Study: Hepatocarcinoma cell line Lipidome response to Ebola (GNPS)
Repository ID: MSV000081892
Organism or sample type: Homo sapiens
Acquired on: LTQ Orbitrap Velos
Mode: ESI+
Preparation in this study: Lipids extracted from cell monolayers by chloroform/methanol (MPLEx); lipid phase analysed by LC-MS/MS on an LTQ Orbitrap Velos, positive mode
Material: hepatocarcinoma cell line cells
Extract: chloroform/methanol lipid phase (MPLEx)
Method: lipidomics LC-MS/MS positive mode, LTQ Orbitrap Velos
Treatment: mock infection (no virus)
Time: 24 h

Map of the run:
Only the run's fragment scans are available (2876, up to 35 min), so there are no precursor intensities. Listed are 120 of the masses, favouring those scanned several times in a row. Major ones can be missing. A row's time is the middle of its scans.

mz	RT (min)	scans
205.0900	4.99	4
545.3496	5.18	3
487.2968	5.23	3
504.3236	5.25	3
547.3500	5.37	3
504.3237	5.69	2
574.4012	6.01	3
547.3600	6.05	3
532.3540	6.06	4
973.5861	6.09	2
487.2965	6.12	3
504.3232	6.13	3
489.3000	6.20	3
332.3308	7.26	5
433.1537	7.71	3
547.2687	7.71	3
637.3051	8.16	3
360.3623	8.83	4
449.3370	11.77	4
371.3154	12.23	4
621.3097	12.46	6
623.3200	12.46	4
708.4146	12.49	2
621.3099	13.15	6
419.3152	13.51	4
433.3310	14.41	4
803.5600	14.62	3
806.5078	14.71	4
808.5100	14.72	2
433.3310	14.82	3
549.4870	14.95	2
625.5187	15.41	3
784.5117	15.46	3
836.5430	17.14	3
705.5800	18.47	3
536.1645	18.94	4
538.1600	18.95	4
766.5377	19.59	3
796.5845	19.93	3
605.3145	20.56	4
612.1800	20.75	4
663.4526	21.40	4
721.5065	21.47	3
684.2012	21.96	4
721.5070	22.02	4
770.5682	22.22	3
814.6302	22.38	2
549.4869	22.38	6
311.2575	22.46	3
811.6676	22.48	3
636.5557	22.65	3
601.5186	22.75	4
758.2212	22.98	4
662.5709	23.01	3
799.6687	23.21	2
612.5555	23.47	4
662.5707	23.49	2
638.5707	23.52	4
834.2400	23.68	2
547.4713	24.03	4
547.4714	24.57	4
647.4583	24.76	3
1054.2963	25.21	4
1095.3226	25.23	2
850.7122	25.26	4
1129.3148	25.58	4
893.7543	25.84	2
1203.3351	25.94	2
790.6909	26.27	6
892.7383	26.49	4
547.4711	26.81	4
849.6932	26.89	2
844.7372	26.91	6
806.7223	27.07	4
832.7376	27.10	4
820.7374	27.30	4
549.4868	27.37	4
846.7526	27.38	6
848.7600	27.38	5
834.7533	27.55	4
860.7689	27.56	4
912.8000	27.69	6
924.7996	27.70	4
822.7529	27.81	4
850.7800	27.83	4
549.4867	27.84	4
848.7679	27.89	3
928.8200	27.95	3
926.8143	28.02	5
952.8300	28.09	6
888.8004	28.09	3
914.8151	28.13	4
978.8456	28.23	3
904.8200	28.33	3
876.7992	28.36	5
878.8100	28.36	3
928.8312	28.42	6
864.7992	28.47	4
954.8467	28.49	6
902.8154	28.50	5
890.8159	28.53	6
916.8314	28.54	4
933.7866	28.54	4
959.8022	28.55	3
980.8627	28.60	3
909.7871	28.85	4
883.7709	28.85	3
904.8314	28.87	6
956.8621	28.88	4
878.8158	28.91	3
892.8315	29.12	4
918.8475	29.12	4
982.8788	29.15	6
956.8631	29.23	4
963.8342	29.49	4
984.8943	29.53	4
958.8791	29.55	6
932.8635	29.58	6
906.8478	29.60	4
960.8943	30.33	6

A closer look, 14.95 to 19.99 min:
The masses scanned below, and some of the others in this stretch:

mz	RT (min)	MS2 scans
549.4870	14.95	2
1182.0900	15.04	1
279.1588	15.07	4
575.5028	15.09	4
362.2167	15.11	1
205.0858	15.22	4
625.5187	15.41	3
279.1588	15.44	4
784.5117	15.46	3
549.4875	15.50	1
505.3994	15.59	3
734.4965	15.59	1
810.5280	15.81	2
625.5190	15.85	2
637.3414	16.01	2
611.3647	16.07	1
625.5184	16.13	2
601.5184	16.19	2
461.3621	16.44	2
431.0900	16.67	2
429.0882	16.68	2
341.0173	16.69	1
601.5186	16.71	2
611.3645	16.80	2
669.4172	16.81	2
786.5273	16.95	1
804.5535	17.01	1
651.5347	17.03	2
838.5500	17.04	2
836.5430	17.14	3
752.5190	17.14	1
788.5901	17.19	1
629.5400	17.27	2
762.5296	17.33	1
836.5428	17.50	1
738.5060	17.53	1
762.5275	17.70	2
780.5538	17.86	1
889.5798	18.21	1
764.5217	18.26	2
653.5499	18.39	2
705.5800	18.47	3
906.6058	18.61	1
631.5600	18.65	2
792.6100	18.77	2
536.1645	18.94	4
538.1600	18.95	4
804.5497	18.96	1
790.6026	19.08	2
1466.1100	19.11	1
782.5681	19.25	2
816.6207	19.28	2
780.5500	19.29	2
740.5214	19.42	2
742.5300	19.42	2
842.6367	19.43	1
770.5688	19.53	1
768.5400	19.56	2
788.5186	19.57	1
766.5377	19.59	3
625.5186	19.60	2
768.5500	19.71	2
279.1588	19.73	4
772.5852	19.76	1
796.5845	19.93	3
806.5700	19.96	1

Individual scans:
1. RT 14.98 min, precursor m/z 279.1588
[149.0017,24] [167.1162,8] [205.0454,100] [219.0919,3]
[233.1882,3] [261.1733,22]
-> Composition C16H23O4+; not identified further. This scan alone may not settle the call. Some main peaks are unassigned, so the spectrum may be mixed.

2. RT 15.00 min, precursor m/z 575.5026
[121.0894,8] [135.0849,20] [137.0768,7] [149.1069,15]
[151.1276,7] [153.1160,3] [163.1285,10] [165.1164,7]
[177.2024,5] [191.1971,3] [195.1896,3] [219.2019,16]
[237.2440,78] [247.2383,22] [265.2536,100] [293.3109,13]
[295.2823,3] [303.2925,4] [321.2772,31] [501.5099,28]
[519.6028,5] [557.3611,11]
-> Ion formula probably C37H67O4+.

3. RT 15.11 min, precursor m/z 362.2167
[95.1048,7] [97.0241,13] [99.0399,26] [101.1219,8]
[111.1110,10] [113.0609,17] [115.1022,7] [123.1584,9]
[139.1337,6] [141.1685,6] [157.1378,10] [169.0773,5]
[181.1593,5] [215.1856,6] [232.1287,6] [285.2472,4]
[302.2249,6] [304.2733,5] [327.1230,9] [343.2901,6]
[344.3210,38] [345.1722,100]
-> Composition C17H32NO7+; not identified further. This scan alone may not settle the call. Some main peaks are unassigned, so the spectrum may be mixed.

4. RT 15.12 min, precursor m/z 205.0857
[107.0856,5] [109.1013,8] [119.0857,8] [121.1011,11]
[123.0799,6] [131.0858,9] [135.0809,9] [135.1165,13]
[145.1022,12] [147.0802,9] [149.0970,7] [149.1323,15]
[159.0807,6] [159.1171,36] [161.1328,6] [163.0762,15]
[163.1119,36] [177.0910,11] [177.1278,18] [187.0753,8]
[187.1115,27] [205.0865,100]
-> Ion formula probably C12H13O3+. This scan alone may not settle the call.

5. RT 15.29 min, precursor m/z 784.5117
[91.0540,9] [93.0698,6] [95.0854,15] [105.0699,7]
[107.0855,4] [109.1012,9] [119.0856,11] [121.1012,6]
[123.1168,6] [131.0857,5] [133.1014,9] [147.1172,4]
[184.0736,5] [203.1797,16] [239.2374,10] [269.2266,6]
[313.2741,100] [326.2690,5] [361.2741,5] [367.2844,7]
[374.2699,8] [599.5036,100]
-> phosphatidylserine; PS 36:4; C42H74NO10P; [M+H]+.
Peak assignments:
- 91.0540 C7H7+
- 93.0698 C7H9+
- 95.0854 C7H11+
- 105.0699 C8H9+
- 107.0855 C8H11+
- 109.1012 C8H13+
- 119.0856 C9H11+
- 121.1012 C9H13+
- 123.1168 C9H15+
- 131.0857 C10H11+
- 133.1014 C10H13+
- 147.1172 C11H15+
- 203.1797 C15H23+
- 239.2374 C16H31O+
- 269.2266 C20H29+
- 313.2741 C19H37O3+
- 326.2690 C19H36NO3+
- 361.2741 C23H37O3+
- 367.2844 C22H39O4+
- 374.2699 C23H36NO3+
- 599.5036 C39H67O4+

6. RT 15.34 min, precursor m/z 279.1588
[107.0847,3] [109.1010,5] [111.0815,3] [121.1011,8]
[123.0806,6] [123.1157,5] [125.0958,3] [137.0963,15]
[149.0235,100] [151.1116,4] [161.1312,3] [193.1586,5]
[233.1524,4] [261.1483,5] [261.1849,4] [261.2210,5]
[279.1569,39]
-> Ion C16H23O4+, likely [M+H]+ of C16H22O4; structure open. Estimated probability 0.97.
Peak assignments:
- 109.1010 C8H13+
- 121.1011 C9H13+
- 123.0806 C8H11O+
- 137.0963 C9H13O+
- 149.0235 C8H5O3+
- 193.1586 C13H21O+ (C3H2O3 lost)
- 261.1483 C16H21O3+ (H2O lost)
- 279.1569 C16H23O4+ precursor

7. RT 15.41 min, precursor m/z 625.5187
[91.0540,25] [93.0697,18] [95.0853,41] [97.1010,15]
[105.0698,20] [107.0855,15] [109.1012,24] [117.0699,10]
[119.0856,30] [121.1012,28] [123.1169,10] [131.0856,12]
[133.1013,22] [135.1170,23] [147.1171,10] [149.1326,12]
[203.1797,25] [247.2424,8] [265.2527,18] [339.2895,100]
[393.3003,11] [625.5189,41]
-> Ion C41H69O4+, likely [M+H-H2O]+ of C41H70O5; structure open. Estimated probability 0.98.
Peak assignments:
- 91.0540 C7H7+
- 93.0697 C7H9+
- 95.0853 C7H11+
- 97.1010 C7H13+
- 105.0698 C8H9+
- 107.0855 C8H11+
- 109.1012 C8H13+
- 117.0699 C9H9+
- 119.0856 C9H11+
- 121.1012 C9H13+
- 123.1169 C9H15+
- 131.0856 C10H11+
- 133.1013 C10H13+
- 135.1170 C10H15+
- 147.1171 C11H15+
- 149.1326 C11H17+
- 203.1797 C15H23+
- 247.2424 C18H31+
- 265.2527 C18H33O+
- 339.2895 C21H39O3+
- 393.3003 C24H41O4+
- 625.5189 C41H69O4+ precursor

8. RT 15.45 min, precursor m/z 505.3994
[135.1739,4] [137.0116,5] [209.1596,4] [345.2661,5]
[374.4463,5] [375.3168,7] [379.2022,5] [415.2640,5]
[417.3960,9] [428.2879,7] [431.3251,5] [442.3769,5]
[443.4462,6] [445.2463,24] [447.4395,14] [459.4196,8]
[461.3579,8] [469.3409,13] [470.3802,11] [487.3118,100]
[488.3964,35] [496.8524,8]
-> Ion formula probably C30H53N2O4+. This scan alone may not settle the call. Some main peaks are unassigned, so the spectrum may be mixed.

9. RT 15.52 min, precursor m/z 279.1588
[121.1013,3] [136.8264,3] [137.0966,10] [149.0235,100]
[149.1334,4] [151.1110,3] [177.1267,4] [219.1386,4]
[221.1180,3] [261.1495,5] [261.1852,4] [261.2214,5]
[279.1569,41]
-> Ion C16H23O4+, likely [M+H]+ of C16H22O4; structure open. Estimated probability 0.96. Class: Benzene and substituted derivatives.
Peak assignments:
- 137.0966 C9H13O+
- 149.0235 C8H5O3+
- 149.1334 C11H17+
- 261.1495 C16H21O3+ (H2O lost)
- 279.1569 C16H23O4+ precursor

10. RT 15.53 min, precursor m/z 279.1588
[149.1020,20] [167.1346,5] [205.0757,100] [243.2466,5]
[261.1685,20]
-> Composition C16H23O4+; not identified further. This scan alone may not settle the call. Some main peaks are unassigned, so the spectrum may be mixed.

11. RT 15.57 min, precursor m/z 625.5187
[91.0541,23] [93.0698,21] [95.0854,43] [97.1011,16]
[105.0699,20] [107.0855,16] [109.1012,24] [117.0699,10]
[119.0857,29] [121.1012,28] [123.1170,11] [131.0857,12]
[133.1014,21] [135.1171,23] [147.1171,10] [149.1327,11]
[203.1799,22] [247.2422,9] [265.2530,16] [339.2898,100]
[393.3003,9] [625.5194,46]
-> Ion C41H69O4+, likely [M+H-H2O]+ of C41H70O5; structure open. Estimated probability 0.98.
Peak assignments:
- 91.0541 C7H7+
- 93.0698 C7H9+
- 95.0854 C7H11+
- 97.1011 C7H13+
- 105.0699 C8H9+
- 107.0855 C8H11+
- 109.1012 C8H13+
- 117.0699 C9H9+
- 119.0857 C9H11+
- 121.1012 C9H13+
- 123.1170 C9H15+
- 131.0857 C10H11+
- 133.1014 C10H13+
- 135.1171 C10H15+
- 147.1171 C11H15+
- 149.1327 C11H17+
- 203.1799 C15H23+
- 247.2422 C18H31+
- 265.2530 C18H33O+
- 339.2898 C21H39O3+
- 393.3003 C24H41O4+
- 625.5194 C41H69O4+ precursor

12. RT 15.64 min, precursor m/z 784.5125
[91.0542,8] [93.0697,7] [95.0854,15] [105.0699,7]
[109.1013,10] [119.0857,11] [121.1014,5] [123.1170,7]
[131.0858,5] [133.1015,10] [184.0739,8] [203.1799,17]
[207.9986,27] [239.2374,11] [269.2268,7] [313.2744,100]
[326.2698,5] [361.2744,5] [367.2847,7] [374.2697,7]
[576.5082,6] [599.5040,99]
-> phosphatidylserine; PS 36:4; C42H74NO10P; [M+H]+. Sum composition; the individual chains are not resolved.
Peak assignments:
- 91.0542 C7H7+
- 93.0697 C7H9+
- 95.0854 C7H11+
- 105.0699 C8H9+
- 109.1013 C8H13+
- 119.0857 C9H11+
- 121.1014 C9H13+
- 123.1170 C9H15+
- 131.0858 C10H11+
- 133.1015 C10H13+
- 203.1799 C15H23+
- 239.2374 C16H31O+
- 269.2268 C20H29+
- 313.2744 C19H37O3+
- 326.2698 C19H36NO3+
- 361.2744 C23H37O3+
- 367.2847 C22H39O4+
- 374.2697 C23H36NO3+
- 599.5040 C39H67O4+

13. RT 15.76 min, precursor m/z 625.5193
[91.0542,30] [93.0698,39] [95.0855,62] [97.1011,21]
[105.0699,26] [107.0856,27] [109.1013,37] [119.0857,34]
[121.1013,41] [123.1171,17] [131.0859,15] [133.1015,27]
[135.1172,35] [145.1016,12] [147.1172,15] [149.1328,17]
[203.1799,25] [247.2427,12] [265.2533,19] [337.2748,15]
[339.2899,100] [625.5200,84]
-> Composition C41H69O4+; not identified further. Estimated probability 0.98.
Peak assignments:
- 91.0542 C7H7+
- 93.0698 C7H9+
- 95.0855 C7H11+
- 97.1011 C7H13+
- 105.0699 C8H9+
- 107.0856 C8H11+
- 109.1013 C8H13+
- 119.0857 C9H11+
- 121.1013 C9H13+
- 123.1171 C9H15+
- 131.0859 C10H11+
- 133.1015 C10H13+
- 135.1172 C10H15+
- 145.1016 C11H13+
- 147.1172 C11H15+
- 149.1328 C11H17+
- 203.1799 C15H23+
- 247.2427 C18H31+
- 265.2533 C18H33O+
- 337.2748 C21H37O3+
- 339.2899 C21H39O3+
- 625.5200 C41H69O4+ precursor

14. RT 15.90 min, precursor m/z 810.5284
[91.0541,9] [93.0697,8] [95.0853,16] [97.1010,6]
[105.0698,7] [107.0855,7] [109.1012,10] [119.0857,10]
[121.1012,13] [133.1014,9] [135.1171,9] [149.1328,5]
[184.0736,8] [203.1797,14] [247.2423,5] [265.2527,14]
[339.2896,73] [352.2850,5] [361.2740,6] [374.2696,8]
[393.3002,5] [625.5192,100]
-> phosphatidylserine; PS 38:5; C44H76NO10P; [M+H]+. Only the total of carbons and double bonds is known.
Peak assignments:
- 91.0541 C7H7+
- 93.0697 C7H9+
- 95.0853 C7H11+
- 97.1010 C7H13+
- 105.0698 C8H9+
- 107.0855 C8H11+
- 109.1012 C8H13+
- 119.0857 C9H11+
- 121.1012 C9H13+
- 133.1014 C10H13+
- 135.1171 C10H15+
- 149.1328 C11H17+
- 203.1797 C15H23+
- 247.2423 C18H31+
- 265.2527 C18H33O+
- 339.2896 C21H39O3+
- 352.2850 C21H38NO3+
- 361.2740 C23H37O3+
- 374.2696 C23H36NO3+
- 393.3002 C24H41O4+

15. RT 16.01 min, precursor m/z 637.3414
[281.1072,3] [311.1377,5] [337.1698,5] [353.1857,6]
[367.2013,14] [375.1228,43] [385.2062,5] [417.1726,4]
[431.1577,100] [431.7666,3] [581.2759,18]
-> C36H42FN8O2+ fits the precursor's mass; [M+H]+ of C36H41FN8O2. Structure not assigned.
Peak assignments:
- 353.1857 C14H22FN8O2+
- 367.2013 C15H24FN8O2+
- 385.2062 C26H26FN2+
- 431.1577 C29H20FN2O+
- 581.2759 C32H34FN8O2+ (C4H8 lost)

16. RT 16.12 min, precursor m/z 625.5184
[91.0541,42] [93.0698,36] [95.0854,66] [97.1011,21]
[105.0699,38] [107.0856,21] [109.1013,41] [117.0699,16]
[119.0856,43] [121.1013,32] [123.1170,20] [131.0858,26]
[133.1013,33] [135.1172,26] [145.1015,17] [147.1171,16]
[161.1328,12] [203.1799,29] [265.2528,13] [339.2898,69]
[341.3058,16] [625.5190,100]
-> Ion C41H69O4+, likely [M+H-H2O]+ of C41H70O5; structure open. Estimated probability 0.98.
Peak assignments:
- 91.0541 C7H7+
- 93.0698 C7H9+
- 95.0854 C7H11+
- 97.1011 C7H13+
- 105.0699 C8H9+
- 107.0856 C8H11+
- 109.1013 C8H13+
- 117.0699 C9H9+
- 119.0856 C9H11+
- 121.1013 C9H13+
- 123.1170 C9H15+
- 131.0858 C10H11+
- 133.1013 C10H13+
- 135.1172 C10H15+
- 145.1015 C11H13+
- 147.1171 C11H15+
- 161.1328 C12H17+
- 203.1799 C15H23+
- 265.2528 C18H33O+
- 339.2898 C21H39O3+
- 341.3058 C21H41O3+
- 625.5190 C41H69O4+ precursor

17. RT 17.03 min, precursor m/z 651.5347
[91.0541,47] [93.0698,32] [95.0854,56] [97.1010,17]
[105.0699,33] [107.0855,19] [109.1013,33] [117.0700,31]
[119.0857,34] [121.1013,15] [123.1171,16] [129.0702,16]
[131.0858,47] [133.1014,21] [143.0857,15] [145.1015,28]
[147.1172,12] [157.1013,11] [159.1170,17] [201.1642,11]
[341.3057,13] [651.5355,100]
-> Composition C43H71O4+; not identified further. Estimated probability 0.97.
Peak assignments:
- 91.0541 C7H7+
- 93.0698 C7H9+
- 95.0854 C7H11+
- 97.1010 C7H13+
- 105.0699 C8H9+
- 107.0855 C8H11+
- 109.1013 C8H13+
- 117.0700 C9H9+
- 119.0857 C9H11+
- 121.1013 C9H13+
- 123.1171 C9H15+
- 129.0702 C10H9+
- 131.0858 C10H11+
- 133.1014 C10H13+
- 143.0857 C11H11+
- 145.1015 C11H13+
- 147.1172 C11H15+
- 157.1013 C12H13+
- 159.1170 C12H15+
- 201.1642 C15H21+
- 341.3057 C21H41O3+
- 651.5355 C43H71O4+ precursor

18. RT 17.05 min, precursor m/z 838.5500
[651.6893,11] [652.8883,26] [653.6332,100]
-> Ion formula probably C46H79NO10P+. The selected precursor is its M+2 isotope peak.

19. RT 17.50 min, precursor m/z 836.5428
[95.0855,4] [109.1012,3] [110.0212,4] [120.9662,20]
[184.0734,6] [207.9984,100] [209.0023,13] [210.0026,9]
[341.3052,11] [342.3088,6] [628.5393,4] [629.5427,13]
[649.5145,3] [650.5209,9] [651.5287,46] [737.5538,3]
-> Tentative: PS 40:6 (C46H78NO10P, [M+H]+).
Peak assignments:
- 95.0855 C7H11+
- 109.1012 C8H13+
- 184.0734 C5H15NO4P+
- 341.3052 C21H41O3+

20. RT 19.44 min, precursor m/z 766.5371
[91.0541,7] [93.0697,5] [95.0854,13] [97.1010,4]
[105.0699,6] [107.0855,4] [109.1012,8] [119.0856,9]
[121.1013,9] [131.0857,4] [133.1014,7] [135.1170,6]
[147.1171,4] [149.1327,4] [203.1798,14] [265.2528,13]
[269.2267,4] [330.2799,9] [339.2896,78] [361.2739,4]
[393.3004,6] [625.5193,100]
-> Lipid: PE 38:5 (C43H76NO8P, [M+H]+).
Peak assignments:
- 91.0541 C7H7+
- 93.0697 C7H9+
- 95.0854 C7H11+
- 97.1010 C7H13+
- 105.0699 C8H9+
- 107.0855 C8H11+
- 109.1012 C8H13+
- 119.0856 C9H11+
- 121.1013 C9H13+
- 131.0857 C10H11+
- 133.1014 C10H13+
- 135.1170 C10H15+
- 147.1171 C11H15+
- 149.1327 C11H17+
- 203.1798 C15H23+
- 265.2528 C18H33O+
- 269.2267 C20H29+
- 330.2799 C22H36NO+
- 339.2896 C21H39O3+
- 361.2739 C23H37O3+
- 393.3004 C24H41O4+
- 625.5193 C41H69O4+

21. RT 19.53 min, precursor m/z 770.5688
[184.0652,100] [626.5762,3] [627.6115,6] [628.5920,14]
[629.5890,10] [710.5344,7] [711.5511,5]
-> Ion formula probably C43H81NO8P+. This scan alone may not settle the call. Estimated probability 0.89.
Peak assignments:
- 629.5890 C42H77O3+

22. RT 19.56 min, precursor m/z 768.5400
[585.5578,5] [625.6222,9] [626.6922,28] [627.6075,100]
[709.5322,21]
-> Ion formula probably C43H77NO8P+. The selected precursor is its M+2 isotope peak.

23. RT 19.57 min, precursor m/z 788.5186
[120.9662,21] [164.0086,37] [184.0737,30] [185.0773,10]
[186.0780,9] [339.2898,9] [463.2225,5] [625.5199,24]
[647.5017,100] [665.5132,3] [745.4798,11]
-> Comes out with scan 20, and the two masses fit one molecule, C43H76NO8P, as [M+H]+ there and [M+Na]+ here. That would make the ion C43H76NNaO8P+.
Peak assignments:
- 164.0086 C2H8NNaO4P+
- 339.2898 C21H39O3+
- 745.4798 C41H71NaO8P+ (C2H5N lost)

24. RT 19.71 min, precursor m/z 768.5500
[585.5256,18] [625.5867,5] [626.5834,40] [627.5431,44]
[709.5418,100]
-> A weak lead: PE 38:4, C43H78NO8P, [M+H]+. Estimated probability 0.59.
Peak assignments:
- 585.5256 C39H69O3+
- 709.5418 C41H76NO6P+•

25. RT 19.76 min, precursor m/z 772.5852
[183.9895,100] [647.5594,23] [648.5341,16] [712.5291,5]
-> Composition C43H83NO8P+; not identified further. This scan alone may not settle the call. Some main peaks are unassigned, so the spectrum may be mixed.

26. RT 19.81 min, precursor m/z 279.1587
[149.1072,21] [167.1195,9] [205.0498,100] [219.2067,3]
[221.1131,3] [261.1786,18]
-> Composition C16H23O4+; not identified further. This scan alone may not settle the call. Some main peaks are unassigned, so the spectrum may be mixed.

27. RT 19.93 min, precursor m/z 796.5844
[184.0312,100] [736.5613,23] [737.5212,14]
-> A weak lead: PE 40:4, C45H82NO8P, [M+H]+. This scan alone may not settle the call. Estimated probability 0.64.
Peak assignments:
- 736.5613 C43H79NO6P+ (C2H4O2 lost)

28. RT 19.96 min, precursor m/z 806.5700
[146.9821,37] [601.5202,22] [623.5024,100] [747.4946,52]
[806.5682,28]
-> Likely the lipid PC 36:3 (C44H82NO8P, [M+Na]+). Estimated probability 0.83.
Peak assignments:
- 146.9821 C2H5NaO4P+
- 601.5202 C39H69O4+
- 747.4946 C41H73NaO8P+ (C3H9N lost)
- 806.5682 C44H82NNaO8P+ precursor

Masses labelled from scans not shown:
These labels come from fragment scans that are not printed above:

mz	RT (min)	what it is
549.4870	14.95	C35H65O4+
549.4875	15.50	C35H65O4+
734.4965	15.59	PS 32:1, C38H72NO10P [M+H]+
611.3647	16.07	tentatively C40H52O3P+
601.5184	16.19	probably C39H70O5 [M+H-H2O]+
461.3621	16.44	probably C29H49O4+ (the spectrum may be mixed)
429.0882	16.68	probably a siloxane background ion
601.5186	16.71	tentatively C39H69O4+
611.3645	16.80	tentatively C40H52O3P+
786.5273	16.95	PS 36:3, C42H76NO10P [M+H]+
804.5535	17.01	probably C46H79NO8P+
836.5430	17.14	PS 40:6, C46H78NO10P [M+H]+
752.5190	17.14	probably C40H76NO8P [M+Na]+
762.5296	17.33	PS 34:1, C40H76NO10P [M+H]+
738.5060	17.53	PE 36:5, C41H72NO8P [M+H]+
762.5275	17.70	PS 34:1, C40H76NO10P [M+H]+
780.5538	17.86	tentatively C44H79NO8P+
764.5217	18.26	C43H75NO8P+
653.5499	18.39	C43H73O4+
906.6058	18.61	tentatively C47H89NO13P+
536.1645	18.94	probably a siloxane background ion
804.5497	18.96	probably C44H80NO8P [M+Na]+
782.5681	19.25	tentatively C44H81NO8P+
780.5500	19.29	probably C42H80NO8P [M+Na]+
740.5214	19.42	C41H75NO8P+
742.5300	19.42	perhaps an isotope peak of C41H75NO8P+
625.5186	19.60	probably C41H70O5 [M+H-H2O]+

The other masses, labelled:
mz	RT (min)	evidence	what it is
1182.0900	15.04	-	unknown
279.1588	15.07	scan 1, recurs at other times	probably C16H23O4+ (the spectrum may be mixed) (perhaps background, or a peak's tail)
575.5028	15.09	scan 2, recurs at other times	tentatively C37H67O4+ (perhaps background, or a peak's tail)
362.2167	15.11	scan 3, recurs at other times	probably C17H32NO7+ (the spectrum may be mixed) (perhaps background, or a peak's tail)
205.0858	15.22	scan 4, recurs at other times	tentatively C12H13O3+ (perhaps background, or a peak's tail)
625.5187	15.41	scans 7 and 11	probably C41H70O5 [M+H-H2O]+
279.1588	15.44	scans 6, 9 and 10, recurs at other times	probably C16H22O4 [M+H]+ (perhaps background, or a peak's tail)
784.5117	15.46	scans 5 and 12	PS 36:4, C42H74NO10P [M+H]+
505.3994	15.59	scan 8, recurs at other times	tentatively C30H53N2O4+ (the spectrum may be mixed) (perhaps background, or a peak's tail)
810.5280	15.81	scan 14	PS 38:5, C44H76NO10P [M+H]+
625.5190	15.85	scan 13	C41H69O4+
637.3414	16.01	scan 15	probably C36H41FN8O2 [M+H]+
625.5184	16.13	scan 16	probably C41H70O5 [M+H-H2O]+
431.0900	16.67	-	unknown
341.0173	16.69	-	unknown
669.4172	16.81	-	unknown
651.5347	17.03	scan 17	C43H71O4+
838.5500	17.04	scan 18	perhaps an isotope peak of C46H79NO10P+
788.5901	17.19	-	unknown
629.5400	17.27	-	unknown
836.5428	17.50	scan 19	tentatively PS 40:6 or an isomer, C46H78NO10P [M+H]+
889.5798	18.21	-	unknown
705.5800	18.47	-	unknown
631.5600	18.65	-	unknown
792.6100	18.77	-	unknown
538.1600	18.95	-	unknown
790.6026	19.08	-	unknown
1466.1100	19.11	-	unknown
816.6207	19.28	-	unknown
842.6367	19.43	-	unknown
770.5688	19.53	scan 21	tentatively C43H81NO8P+
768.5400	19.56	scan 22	perhaps an isotope peak of C43H77NO8P+
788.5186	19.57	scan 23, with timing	probably [M+Na]+ of the molecule that gives 766.5377 (PE 38:5)
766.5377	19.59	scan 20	PE 38:5, C43H76NO8P [M+H]+
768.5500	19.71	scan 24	tentatively PE 38:4, C43H78NO8P [M+H]+
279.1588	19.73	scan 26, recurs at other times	probably C16H23O4+ (the spectrum may be mixed) (perhaps background, or a peak's tail)
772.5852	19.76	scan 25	probably C43H83NO8P+ (the spectrum may be mixed)
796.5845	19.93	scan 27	tentatively PE 40:4, C45H82NO8P [M+H]+
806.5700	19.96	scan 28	likely PC 36:3, C44H82NO8P [M+Na]+

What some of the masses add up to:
- At 19.59 min, 2 masses probably come from one molecule, PE 38:5 (C43H76NO8P): 766.5377 [M+H]+ and 788.5186 [M+Na]+.